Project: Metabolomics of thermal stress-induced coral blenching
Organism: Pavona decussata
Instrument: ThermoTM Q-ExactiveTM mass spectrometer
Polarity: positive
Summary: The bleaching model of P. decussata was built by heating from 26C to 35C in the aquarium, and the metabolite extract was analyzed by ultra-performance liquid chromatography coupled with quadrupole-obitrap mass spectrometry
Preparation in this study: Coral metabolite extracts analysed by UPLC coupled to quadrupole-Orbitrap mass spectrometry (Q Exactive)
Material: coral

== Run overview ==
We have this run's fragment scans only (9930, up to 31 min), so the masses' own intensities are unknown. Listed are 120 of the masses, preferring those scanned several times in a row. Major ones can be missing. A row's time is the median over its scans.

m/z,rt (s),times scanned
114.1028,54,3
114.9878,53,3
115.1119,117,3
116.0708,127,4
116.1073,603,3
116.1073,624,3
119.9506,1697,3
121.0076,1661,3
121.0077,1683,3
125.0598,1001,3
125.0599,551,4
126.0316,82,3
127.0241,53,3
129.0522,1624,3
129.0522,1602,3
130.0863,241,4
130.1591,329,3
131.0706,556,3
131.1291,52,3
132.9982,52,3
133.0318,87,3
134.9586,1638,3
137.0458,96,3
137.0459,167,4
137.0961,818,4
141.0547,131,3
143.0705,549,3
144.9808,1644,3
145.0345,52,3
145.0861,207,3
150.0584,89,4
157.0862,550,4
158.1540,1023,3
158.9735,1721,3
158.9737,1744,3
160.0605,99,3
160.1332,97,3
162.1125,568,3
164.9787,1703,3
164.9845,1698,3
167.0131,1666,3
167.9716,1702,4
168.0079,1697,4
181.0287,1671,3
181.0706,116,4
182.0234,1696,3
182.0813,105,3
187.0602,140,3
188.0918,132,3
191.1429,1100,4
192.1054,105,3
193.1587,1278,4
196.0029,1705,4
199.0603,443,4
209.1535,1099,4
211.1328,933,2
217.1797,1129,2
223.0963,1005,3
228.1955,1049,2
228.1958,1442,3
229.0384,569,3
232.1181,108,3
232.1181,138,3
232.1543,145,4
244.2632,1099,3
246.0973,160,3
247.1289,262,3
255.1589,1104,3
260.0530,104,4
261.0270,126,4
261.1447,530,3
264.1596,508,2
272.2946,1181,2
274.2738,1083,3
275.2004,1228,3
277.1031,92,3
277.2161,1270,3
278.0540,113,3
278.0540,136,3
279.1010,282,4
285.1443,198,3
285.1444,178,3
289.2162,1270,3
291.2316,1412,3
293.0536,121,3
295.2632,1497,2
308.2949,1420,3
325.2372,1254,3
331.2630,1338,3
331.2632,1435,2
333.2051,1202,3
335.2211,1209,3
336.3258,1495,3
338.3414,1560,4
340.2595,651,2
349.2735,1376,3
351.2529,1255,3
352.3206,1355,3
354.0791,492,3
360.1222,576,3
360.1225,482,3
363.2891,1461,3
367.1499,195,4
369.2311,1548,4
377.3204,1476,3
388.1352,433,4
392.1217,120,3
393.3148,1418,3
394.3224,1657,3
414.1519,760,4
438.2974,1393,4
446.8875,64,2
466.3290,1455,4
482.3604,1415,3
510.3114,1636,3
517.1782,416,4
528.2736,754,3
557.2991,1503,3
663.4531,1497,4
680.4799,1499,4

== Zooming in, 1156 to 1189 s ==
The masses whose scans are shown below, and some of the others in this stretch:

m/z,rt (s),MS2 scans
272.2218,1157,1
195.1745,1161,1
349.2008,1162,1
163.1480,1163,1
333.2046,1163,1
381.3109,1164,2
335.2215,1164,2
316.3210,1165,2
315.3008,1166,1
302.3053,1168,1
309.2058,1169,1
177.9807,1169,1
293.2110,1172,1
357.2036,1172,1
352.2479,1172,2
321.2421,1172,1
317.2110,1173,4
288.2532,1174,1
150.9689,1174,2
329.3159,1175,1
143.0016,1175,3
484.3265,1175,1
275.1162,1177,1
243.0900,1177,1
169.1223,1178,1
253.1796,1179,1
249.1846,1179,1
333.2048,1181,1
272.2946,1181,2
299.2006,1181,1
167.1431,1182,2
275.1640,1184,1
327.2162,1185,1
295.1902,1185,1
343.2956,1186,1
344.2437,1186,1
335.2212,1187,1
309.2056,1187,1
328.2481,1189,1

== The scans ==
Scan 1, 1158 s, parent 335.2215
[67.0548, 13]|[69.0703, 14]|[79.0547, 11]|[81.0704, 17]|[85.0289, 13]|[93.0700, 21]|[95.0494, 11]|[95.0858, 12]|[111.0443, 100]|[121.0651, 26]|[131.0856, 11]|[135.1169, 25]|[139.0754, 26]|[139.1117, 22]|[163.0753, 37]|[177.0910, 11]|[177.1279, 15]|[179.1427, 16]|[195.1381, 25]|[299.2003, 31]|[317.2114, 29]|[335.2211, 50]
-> The ion is C20H31O4+.
Peak assignments: 335.2211 = C20H31O4+ precursor; 317.2114 = C20H29O3+ (H2O lost); 299.2003 = C20H27O2+ (2 H2O lost); 195.1381 = C12H19O2+ (C8H12O2 lost); 179.1427 = C12H19O+ (C8H12O3 lost); 177.1279 = C12H17O+ (C8H14O3 lost); 177.0910 = C11H13O2+ (C9H18O2 lost); 163.0753 = C10H11O2+ (C10H20O2 lost); 139.1117 = C9H15O+ (C11H16O3 lost); 139.0754 = C8H11O2+ (C12H20O2 lost); 135.1169 = C10H15+; 131.0856 = C10H11+; 121.0651 = C8H9O+; 111.0443 = C6H7O2+; 95.0858 = C7H11+; 95.0494 = C6H7O+; 93.0700 = C7H9+; 85.0289 = C4H5O2+; 81.0704 = C6H9+; 79.0547 = C6H7+; 69.0703 = C5H9+; 67.0548 = C5H7+

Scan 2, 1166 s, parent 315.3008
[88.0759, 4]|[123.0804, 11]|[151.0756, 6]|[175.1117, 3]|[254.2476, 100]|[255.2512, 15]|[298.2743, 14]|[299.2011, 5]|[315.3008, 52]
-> Likely formula C18H38N2O2 ([M+H]+, ion C18H39N2O2+).
Chance of each structure for C18H38N2O2 [M+H]+: N-[2-(2-hydroxyethylamino)ethyl]tetradecanamide, CCCCCCCCCCCCCC(=O)NCCNCCO, p=0.18; other, p=0.82
Peak assignments: 315.3008 = C18H39N2O2+ precursor; 298.2743 = C18H36NO2+ (NH3 lost); 254.2476 = C16H32NO+ (C2H7NO lost); 123.0804 = C8H11O+

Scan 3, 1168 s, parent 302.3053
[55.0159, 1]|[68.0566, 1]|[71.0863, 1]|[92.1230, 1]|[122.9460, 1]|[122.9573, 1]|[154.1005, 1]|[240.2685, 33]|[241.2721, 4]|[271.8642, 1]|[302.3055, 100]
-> Likely formula C18H39NO2 ([M+H]+, ion C18H40NO2+).
Peak assignments: 302.3055 = C18H40NO2+ precursor; 240.2685 = C16H34N+ (C2H6O2 lost)

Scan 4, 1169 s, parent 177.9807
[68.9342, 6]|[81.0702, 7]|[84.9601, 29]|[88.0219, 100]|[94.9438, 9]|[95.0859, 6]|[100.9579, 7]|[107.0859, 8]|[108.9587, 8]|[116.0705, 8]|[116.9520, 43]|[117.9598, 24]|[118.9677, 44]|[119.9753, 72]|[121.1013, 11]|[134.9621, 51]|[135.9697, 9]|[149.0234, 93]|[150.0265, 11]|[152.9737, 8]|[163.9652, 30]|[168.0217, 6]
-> Reads as inorganic or metal-containing ion.

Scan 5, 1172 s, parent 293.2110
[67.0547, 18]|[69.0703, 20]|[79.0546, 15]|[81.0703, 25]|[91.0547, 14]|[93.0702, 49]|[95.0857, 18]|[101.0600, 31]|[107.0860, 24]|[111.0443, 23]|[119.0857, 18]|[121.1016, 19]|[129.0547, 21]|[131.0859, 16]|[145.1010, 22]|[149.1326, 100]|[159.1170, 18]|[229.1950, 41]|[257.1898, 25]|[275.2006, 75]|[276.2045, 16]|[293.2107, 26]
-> The ion is C18H29O3+.
Peak assignments: 293.2107 = C18H29O3+ precursor; 275.2006 = C18H27O2+ (H2O lost); 257.1898 = C18H25O+ (2 H2O lost); 229.1950 = C17H25+ (CH2O2 + H2O lost); 159.1170 = C12H15+ (C6H14O3 lost); 149.1326 = C11H17+ (C7H12O3 lost); 145.1010 = C11H13+ (C7H16O3 lost); 131.0859 = C10H11+ (C8H18O3 lost); 129.0547 = C6H9O3+ (C12H20 lost); 121.1016 = C9H13+ (C9H16O3 lost); 119.0857 = C9H11+ (C9H18O3 lost); 111.0443 = C6H7O2+ (C12H22O lost); 107.0860 = C8H11+ (C10H18O3 lost); 101.0600 = C5H9O2+ (C13H20O lost); 95.0857 = C7H11+ (C11H18O3 lost); 93.0702 = C7H9+; 91.0547 = C7H7+; 81.0703 = C6H9+; 79.0546 = C6H7+; 69.0703 = C5H9+; 67.0547 = C5H7+

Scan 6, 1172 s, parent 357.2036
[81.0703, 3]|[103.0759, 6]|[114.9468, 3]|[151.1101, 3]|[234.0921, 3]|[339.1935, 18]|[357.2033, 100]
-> The ion is C20H30NaO4+. This ion alone may not settle the call.
Peak assignments: 357.2033 = C20H30NaO4+ precursor; 339.1935 = C20H28NaO3+ (H2O lost); 151.1101 = C8H16NaO+; 103.0759 = C5H11O2+; 81.0703 = C6H9+

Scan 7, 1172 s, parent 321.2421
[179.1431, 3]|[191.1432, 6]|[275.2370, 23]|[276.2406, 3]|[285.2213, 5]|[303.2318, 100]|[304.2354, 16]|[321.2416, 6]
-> Likely formula C20H32O3 ([M+H]+, ion C20H33O3+).
Peak assignments: 321.2416 = C20H33O3+ precursor; 303.2318 = C20H31O2+ (H2O lost); 285.2213 = C20H29O+ (2 H2O lost); 275.2370 = C19H31O+ (CH2O2 lost); 191.1432 = C13H19O+ (C7H14O2 lost)

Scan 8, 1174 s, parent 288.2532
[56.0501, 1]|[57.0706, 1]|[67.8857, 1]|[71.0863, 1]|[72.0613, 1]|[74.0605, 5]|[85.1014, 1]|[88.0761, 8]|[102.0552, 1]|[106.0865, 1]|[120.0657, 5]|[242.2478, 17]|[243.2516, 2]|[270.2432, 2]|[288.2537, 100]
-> Likely formula C16H33NO3 ([M+H]+, ion C16H34NO3+). Class: Carboxylic acids and derivatives.
Chance of each structure for C16H33NO3 [M+H]+: 2-[dodecyl(2-hydroxyethyl)amino]acetic acid, CCCCCCCCCCCCN(CCO)CC(=O)O, p=0.25; other, p=0.75
Peak assignments: 288.2537 = C16H34NO3+ precursor; 270.2432 = C16H32NO2+ (H2O lost); 242.2478 = C15H32NO+ (CH2O2 lost); 120.0657 = C4H10NO3+ (C12H24 lost); 106.0865 = C4H12NO2+ (C12H22O lost); 102.0552 = C4H8NO2+ (C12H26O lost); 88.0761 = C4H10NO+; 74.0605 = C3H8NO+; 71.0863 = C5H11+; 57.0706 = C4H9+

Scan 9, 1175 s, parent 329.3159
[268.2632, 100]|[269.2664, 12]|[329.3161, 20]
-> The ion is C19H41N2O2+.
Chance of each structure for C19H40N2O2 [M+H]+: N,N-dimethyl-3-(tetradecanoylamino)propan-1-amine oxide, CCCCCCCCCCCCCC(=O)NCCC[N+](C)(C)[O-], p=0.35; other, p=0.65
Peak assignments: 329.3161 = C19H41N2O2+ precursor; 268.2632 = C17H34NO+ (C2H7NO lost)

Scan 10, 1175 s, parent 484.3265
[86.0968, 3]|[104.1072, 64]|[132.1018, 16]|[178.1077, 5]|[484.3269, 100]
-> [M+H]+ of C26H45NO7; a weak lead is CCC=CCC=CCC=CCCCCCC(=O)OCC(O)COC(OCC[N+](C)(C)C)C(=O)[O-] or something close to it.
Peak assignments: 484.3269 = C26H46NO7+ precursor; 178.1077 = C7H16NO4+; 132.1018 = C6H14NO2+; 104.1072 = C5H14NO+; 86.0968 = C5H12N+

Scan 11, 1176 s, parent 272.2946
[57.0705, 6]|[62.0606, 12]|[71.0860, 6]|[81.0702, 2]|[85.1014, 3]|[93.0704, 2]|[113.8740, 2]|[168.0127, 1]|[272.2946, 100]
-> The ion is C17H38NO+.
Peak assignments: 272.2946 = C17H38NO+ precursor; 85.1014 = C6H13+ (C11H25NO lost); 81.0702 = C6H9+; 71.0860 = C5H11+; 62.0606 = C2H8NO+; 57.0705 = C4H9+

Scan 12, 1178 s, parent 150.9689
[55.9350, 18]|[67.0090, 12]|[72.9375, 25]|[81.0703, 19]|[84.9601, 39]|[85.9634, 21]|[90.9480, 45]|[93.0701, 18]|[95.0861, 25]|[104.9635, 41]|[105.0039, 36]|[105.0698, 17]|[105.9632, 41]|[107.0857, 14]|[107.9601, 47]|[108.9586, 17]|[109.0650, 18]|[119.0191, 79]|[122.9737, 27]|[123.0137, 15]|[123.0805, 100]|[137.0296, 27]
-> Losses from the precursor: CO to 122.9737, C2H2O to 108.9586, CH2O2 to 104.9635, C2H4O2 to 90.9480.

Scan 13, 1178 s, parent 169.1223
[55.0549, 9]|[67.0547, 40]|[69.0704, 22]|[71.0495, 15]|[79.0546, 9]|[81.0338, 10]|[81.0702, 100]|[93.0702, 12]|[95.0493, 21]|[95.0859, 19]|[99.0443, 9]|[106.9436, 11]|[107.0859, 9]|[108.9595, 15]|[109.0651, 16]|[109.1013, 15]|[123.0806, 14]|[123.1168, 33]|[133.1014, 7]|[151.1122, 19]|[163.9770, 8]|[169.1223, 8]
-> The ion is C10H17O2+.
Peak assignments: 169.1223 = C10H17O2+ precursor; 151.1122 = C10H15O+ (H2O lost); 133.1014 = C10H13+ (2 H2O lost); 123.1168 = C9H15+ (CH2O2 lost); 123.0806 = C8H11O+ (C2H6O lost); 109.1013 = C8H13+ (C2H4O2 lost); 109.0651 = C7H9O+ (C3H8O lost); 107.0859 = C8H11+ (C2H6O2 lost); 99.0443 = C5H7O2+ (C5H10 lost); 95.0859 = C7H11+ (C3H6O2 lost); 95.0493 = C6H7O+ (C4H10O lost); 93.0702 = C7H9+ (C3H8O2 lost); 81.0702 = C6H9+ (C4H8O2 lost); 81.0338 = C5H5O+ (C5H12O lost); 79.0546 = C6H7+ (C4H10O2 lost); 71.0495 = C4H7O+ (C6H10O lost); 69.0704 = C5H9+ (C5H8O2 lost); 67.0547 = C5H7+ (C5H10O2 lost); 55.0549 = C4H7+ (C6H10O2 lost)

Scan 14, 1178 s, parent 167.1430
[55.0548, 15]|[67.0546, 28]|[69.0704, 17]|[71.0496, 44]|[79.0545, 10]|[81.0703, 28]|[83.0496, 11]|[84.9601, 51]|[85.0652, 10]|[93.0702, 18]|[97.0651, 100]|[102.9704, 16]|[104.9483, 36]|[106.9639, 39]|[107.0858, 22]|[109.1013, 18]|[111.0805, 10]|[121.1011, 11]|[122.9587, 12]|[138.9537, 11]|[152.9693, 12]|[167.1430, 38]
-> Likely formula C11H18O ([M+H]+, ion C11H19O+).
Chance of each structure for C11H18O [M+H]+: undeca-3,5-dien-2-one, CCCCCC=CC=CC(C)=O, p=0.13; undeca-1,3,5-trien-1-ol, CCCCCC=CC=CC=CO, p=0.07; other, p=0.80
Peak assignments: 167.1430 = C11H19O+ precursor; 121.1011 = C9H13+ (C2H6O lost); 111.0805 = C7H11O+ (C4H8 lost); 109.1013 = C8H13+ (C3H6O lost); 107.0858 = C8H11+ (C3H8O lost); 97.0651 = C6H9O+ (C5H10 lost); 93.0702 = C7H9+ (C4H10O lost); 85.0652 = C5H9O+ (C6H10 lost); 83.0496 = C5H7O+ (C6H12 lost); 81.0703 = C6H9+ (C5H10O lost); 79.0545 = C6H7+ (C5H12O lost); 71.0496 = C4H7O+ (C7H12 lost); 69.0704 = C5H9+ (C6H10O lost); 67.0546 = C5H7+ (C6H12O lost); 55.0548 = C4H7+ (C7H12O lost)

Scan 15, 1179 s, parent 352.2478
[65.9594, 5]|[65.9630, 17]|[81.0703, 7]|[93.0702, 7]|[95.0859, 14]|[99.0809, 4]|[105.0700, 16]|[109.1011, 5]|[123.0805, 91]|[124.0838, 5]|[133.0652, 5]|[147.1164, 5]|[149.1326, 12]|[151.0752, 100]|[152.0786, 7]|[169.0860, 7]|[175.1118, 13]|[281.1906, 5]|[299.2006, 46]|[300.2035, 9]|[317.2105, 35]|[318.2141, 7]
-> Likely formula C20H30O4 ([M+NH4]+, ion C20H34NO4+).
Peak assignments: 317.2105 = C20H29O3+ (H2O + NH3 lost); 299.2006 = C20H27O2+ (2 H2O + NH3 lost); 281.1906 = C20H25O+; 175.1118 = C12H15O+ (C8H19NO3 lost); 169.0860 = C9H13O3+ (C11H21NO lost); 151.0752 = C9H11O2+; 149.1326 = C11H17+; 147.1164 = C11H15+; 133.0652 = C9H9O+; 123.0805 = C8H11O+; 109.1011 = C8H13+; 105.0700 = C8H9+; 99.0809 = C6H11O+; 95.0859 = C7H11+; 93.0702 = C7H9+; 81.0703 = C6H9+

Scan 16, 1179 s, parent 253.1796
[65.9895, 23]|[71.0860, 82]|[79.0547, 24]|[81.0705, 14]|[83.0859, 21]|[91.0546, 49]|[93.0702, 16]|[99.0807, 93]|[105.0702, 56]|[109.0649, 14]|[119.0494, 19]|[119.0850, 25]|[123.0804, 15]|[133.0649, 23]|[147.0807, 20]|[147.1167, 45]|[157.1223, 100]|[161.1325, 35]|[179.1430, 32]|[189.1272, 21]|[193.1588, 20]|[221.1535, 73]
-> The ion is C15H25O3+.
Peak assignments: 221.1535 = C14H21O2+ (CH4O lost); 193.1588 = C13H21O+ (C2H4O2 lost); 189.1272 = C13H17O+; 179.1430 = C12H19O+ (C3H6O2 lost); 161.1325 = C12H17+ (C3H8O3 lost); 157.1223 = C9H17O2+ (C6H8O lost); 147.1167 = C11H15+ (C4H10O3 lost); 133.0649 = C9H9O+; 123.0804 = C8H11O+ (C7H14O2 lost); 119.0850 = C9H11+ (C6H14O3 lost); 119.0494 = C8H7O+; 109.0649 = C7H9O+ (C8H16O2 lost); 105.0702 = C8H9+ (C7H16O3 lost); 99.0807 = C6H11O+ (C9H14O2 lost); 93.0702 = C7H9+ (C8H16O3 lost); 91.0546 = C7H7+ (C8H18O3 lost); 83.0859 = C6H11+ (C9H14O3 lost); 81.0705 = C6H9+ (C9H16O3 lost); 79.0547 = C6H7+ (C9H18O3 lost); 71.0860 = C5H11+ (C10H14O3 lost)

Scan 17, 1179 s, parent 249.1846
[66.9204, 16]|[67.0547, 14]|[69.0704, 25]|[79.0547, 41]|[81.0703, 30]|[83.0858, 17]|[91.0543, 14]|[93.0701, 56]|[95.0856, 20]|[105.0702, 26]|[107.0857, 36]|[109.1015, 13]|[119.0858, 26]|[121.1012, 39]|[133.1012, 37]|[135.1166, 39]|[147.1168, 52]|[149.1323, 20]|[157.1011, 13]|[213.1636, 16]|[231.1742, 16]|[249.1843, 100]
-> The ion is C16H25O2+.
Peak assignments: 249.1843 = C16H25O2+ precursor; 231.1742 = C16H23O+ (H2O lost); 213.1636 = C16H21+ (2 H2O lost); 149.1323 = C11H17+ (C5H8O2 lost); 147.1168 = C11H15+ (C5H10O2 lost); 135.1166 = C10H15+ (C6H10O2 lost); 133.1012 = C10H13+ (C6H12O2 lost); 121.1012 = C9H13+ (C7H12O2 lost); 119.0858 = C9H11+ (C7H14O2 lost); 109.1015 = C8H13+ (C8H12O2 lost); 107.0857 = C8H11+ (C8H14O2 lost); 105.0702 = C8H9+ (C8H16O2 lost); 95.0856 = C7H11+ (C9H14O2 lost); 93.0701 = C7H9+ (C9H16O2 lost); 91.0543 = C7H7+ (C9H18O2 lost); 83.0858 = C6H11+ (C10H14O2 lost); 81.0703 = C6H9+ (C10H16O2 lost); 79.0547 = C6H7+ (C10H18O2 lost); 69.0704 = C5H9+ (C11H16O2 lost); 67.0547 = C5H7+ (C11H18O2 lost)

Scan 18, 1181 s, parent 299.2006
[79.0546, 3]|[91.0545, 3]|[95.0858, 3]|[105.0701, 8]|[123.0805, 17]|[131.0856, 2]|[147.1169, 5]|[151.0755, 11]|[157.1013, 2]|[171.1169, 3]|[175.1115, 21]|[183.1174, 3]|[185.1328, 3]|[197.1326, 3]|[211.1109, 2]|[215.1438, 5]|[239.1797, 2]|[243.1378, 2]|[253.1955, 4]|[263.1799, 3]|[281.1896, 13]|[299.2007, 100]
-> The ion is C20H27O2+.
Peak assignments: 299.2007 = C20H27O2+ precursor; 281.1896 = C20H25O+ (H2O lost); 263.1799 = C20H23+ (2 H2O lost); 253.1955 = C19H25+ (CH2O2 lost); 243.1378 = C16H19O2+ (C4H8 lost); 239.1797 = C18H23+ (C2H4O2 lost); 215.1438 = C15H19O+ (C5H8O lost); 197.1326 = C15H17+ (C5H10O2 lost); 185.1328 = C14H17+ (C6H10O2 lost); 183.1174 = C14H15+ (C6H12O2 lost); 175.1115 = C12H15O+ (C8H12O lost); 171.1169 = C13H15+ (C7H12O2 lost); 157.1013 = C12H13+ (C8H14O2 lost); 151.0755 = C9H11O2+ (C11H16 lost); 147.1169 = C11H15+ (C9H12O2 lost); 131.0856 = C10H11+ (C10H16O2 lost); 123.0805 = C8H11O+ (C12H16O lost); 105.0701 = C8H9+ (C12H18O2 lost); 95.0858 = C7H11+; 91.0545 = C7H7+; 79.0546 = C6H7+

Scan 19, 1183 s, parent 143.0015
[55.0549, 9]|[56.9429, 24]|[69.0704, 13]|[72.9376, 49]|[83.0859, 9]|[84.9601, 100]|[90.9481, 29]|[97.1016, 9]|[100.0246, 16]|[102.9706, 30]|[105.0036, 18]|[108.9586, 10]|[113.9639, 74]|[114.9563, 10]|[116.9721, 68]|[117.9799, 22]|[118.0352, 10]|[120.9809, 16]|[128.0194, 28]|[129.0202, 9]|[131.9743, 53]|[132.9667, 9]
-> Reads as inorganic or metal-containing ion.

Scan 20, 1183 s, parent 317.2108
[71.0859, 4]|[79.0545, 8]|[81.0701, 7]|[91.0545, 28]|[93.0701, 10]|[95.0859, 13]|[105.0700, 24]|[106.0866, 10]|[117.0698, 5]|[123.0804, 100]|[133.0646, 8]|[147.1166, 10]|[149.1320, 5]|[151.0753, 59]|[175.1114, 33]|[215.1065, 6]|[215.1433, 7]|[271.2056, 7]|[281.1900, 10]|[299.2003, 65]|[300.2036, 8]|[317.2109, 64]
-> Appears at about the same time as scan 15, and the two masses fit one molecule, C20H30O4, as [M+NH4]+ there and [M+H-H2O]+ here. The ion is then C20H29O3+.
Peak assignments: 317.2109 = C20H29O3+ precursor; 299.2003 = C20H27O2+ (H2O lost); 281.1900 = C20H25O+ (2 H2O lost); 271.2056 = C19H27O+ (CH2O2 lost); 215.1433 = C15H19O+ (C5H10O2 lost); 215.1065 = C14H15O2+ (C6H14O lost); 175.1114 = C12H15O+ (C8H14O2 lost); 151.0753 = C9H11O2+ (C11H18O lost); 149.1320 = C11H17+ (C9H12O3 lost); 147.1166 = C11H15+ (C9H14O3 lost); 133.0646 = C9H9O+ (C11H20O2 lost); 123.0804 = C8H11O+ (C12H18O2 lost); 117.0698 = C9H9+; 105.0700 = C8H9+; 95.0859 = C7H11+; 93.0701 = C7H9+; 91.0545 = C7H7+; 81.0701 = C6H9+; 79.0545 = C6H7+; 71.0859 = C5H11+

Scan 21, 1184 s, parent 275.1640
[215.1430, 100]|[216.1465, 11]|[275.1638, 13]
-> Likely formula C17H22O3 ([M+H]+, ion C17H23O3+).
Peak assignments: 275.1638 = C17H23O3+ precursor; 215.1430 = C15H19O+ (C2H4O2 lost)

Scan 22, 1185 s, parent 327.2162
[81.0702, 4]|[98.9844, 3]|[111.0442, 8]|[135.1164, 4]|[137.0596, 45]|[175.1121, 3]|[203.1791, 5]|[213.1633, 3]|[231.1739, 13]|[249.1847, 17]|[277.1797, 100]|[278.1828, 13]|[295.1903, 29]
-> Likely formula C18H30O5 ([M+H]+, ion C18H31O5+).
Chance of each structure for C18H30O5 [M+H]+: 11-(2-methoxy-3,4-dimethyl-5-oxofuran-2-yl)undecanoic acid, COC1(CCCCCCCCCCC(=O)O)OC(=O)C(C)=C1C, p=0.41; COC(=O)CCCCCCCCCCC1(O)OC(=O)C(C)=C1C, p=0.11; other, p=0.48
Peak assignments: 295.1903 = C17H27O4+ (CH4O lost); 277.1797 = C17H25O3+; 249.1847 = C16H25O2+ (C2H6O3 lost); 231.1739 = C16H23O+; 203.1791 = C15H23+ (C3H8O5 lost); 137.0596 = C8H9O2+ (C10H22O3 lost); 111.0442 = C6H7O2+

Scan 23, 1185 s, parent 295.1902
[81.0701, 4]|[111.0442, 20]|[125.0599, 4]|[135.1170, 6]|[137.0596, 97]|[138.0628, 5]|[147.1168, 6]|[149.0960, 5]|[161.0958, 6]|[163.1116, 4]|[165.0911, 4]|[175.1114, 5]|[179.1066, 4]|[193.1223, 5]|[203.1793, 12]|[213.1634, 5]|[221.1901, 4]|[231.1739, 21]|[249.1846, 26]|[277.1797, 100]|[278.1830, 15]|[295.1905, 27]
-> The ion is C17H27O4+.
Peak assignments: 295.1905 = C17H27O4+ precursor; 277.1797 = C17H25O3+ (H2O lost); 249.1846 = C16H25O2+ (CH2O2 lost); 231.1739 = C16H23O+ (CH2O2 + H2O lost); 213.1634 = C16H21+; 203.1793 = C15H23+ (C2H4O4 lost); 193.1223 = C12H17O2+ (C5H10O2 lost); 179.1066 = C11H15O2+ (C6H12O2 lost); 175.1114 = C12H15O+ (C5H12O3 lost); 165.0911 = C10H13O2+ (C7H14O2 lost); 163.1116 = C11H15O+ (C6H12O3 lost); 161.0958 = C11H13O+ (C6H14O3 lost); 149.0960 = C10H13O+ (C7H14O3 lost); 147.1168 = C11H15+ (C6H12O4 lost); 137.0596 = C8H9O2+ (C9H18O2 lost); 135.1170 = C10H15+ (C7H12O4 lost); 111.0442 = C6H7O2+ (C11H20O2 lost); 81.0701 = C6H9+

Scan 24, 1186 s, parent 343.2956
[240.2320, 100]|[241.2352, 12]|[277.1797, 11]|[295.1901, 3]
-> The ion is C19H39N2O3+. Class: Carboxylic acids and derivatives.
Peak assignments: 240.2320 = C15H30NO+ (C4H9NO2 lost)

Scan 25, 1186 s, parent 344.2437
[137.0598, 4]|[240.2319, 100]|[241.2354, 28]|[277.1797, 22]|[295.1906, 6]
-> Comes out with scan 22, and together they fit one molecule, C18H30O5, as [M+H]+ there and [M+NH4]+ here. The ion is then C18H34NO5+.
Peak assignments: 295.1906 = C17H27O4+; 277.1797 = C17H25O3+; 240.2319 = C15H30NO+ (C3H4O4 lost); 137.0598 = C8H9O2+

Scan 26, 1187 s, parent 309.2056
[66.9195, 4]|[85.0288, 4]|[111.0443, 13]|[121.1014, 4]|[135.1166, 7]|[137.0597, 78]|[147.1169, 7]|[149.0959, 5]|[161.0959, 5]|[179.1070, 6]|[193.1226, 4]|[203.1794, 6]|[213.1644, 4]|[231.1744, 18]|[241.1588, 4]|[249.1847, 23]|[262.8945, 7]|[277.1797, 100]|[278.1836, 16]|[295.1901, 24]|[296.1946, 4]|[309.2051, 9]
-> Comes out with scan 22, and the two masses fit one molecule, C18H30O5, as [M+H]+ there and [M+H-H2O]+ here. That would make the ion C18H29O4+.
Peak assignments: 309.2051 = C18H29O4+ precursor; 295.1901 = C17H27O4+ (CH2 lost); 277.1797 = C17H25O3+ (CH4O lost); 249.1847 = C16H25O2+ (C2H4O2 lost); 241.1588 = C17H21O+; 231.1744 = C16H23O+ (C2H6O3 lost); 203.1794 = C15H23+ (C3H6O4 lost); 193.1226 = C12H17O2+ (C6H12O2 lost); 179.1070 = C11H15O2+ (C7H14O2 lost); 161.0959 = C11H13O+ (C7H16O3 lost); 149.0959 = C10H13O+ (C8H16O3 lost); 147.1169 = C11H15+ (C7H14O4 lost); 137.0597 = C8H9O2+ (C10H20O2 lost); 135.1166 = C10H15+ (C8H14O4 lost); 111.0443 = C6H7O2+ (C12H22O2 lost); 85.0288 = C4H5O2+

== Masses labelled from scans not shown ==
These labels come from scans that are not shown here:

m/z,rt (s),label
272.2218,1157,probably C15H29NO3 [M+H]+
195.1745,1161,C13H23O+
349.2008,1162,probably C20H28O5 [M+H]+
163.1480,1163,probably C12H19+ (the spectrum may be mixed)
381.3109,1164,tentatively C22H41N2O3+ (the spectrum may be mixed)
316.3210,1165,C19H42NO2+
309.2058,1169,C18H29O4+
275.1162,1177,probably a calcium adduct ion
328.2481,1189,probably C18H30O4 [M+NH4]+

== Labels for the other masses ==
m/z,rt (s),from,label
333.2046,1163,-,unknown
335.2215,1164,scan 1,C20H31O4+
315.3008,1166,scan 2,probably C18H38N2O2 [M+H]+
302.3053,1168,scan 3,probably C18H39NO2 [M+H]+
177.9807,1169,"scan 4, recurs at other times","probably an inorganic or metal-containing ion (perhaps background, or a peak's tail)"
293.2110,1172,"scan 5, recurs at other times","C18H29O3+ (perhaps background, or a peak's tail)"
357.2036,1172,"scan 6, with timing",probably [M+Na]+ of the molecule that gives 352.2479 (C20H30O4)
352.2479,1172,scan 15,probably C20H30O4 [M+NH4]+
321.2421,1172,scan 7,probably C20H32O3 [M+H]+
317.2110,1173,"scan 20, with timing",probably [M+H-H2O]+ of the molecule that gives 352.2479 (C20H30O4)
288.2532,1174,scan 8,probably C16H33NO3 [M+H]+
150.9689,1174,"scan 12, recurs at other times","unknown (perhaps background, or a peak's tail)"
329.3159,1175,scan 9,C19H41N2O2+
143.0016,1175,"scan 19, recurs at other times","probably an inorganic or metal-containing ion (perhaps background, or a peak's tail)"
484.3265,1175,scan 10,"tentatively CCC=CCC=CCC=CCCCCCC(=O)OCC(O)COC(OCC[N+](C)(C)C)C(=O)[O-] or an isomer, C26H45NO7 [M+H]+"
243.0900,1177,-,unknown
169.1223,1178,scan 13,C10H17O2+
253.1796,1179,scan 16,C15H25O3+
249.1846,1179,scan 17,C16H25O2+
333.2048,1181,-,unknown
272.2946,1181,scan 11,C17H38NO+
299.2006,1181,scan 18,C20H27O2+
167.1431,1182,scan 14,probably C11H18O [M+H]+
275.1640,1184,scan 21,probably C17H22O3 [M+H]+
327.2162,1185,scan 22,probably C18H30O5 [M+H]+
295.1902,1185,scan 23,C17H27O4+
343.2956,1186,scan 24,C19H39N2O3+
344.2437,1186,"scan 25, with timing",probably [M+NH4]+ of the molecule that gives 327.2162 (C18H30O5)
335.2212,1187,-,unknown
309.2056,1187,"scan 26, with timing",probably [M+H-H2O]+ of the molecule that gives 327.2162 (C18H30O5)

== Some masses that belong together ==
- At 1172 s, 3 masses probably come from one molecule, C20H30O4: 352.2479 [M+NH4]+, 357.2036 [M+Na]+ and 317.2110 [M+H-H2O]+.
- At 1185 s, 3 masses probably come from one molecule, C18H30O5: 327.2162 [M+H]+, 344.2437 [M+NH4]+ and 309.2056 [M+H-H2O]+.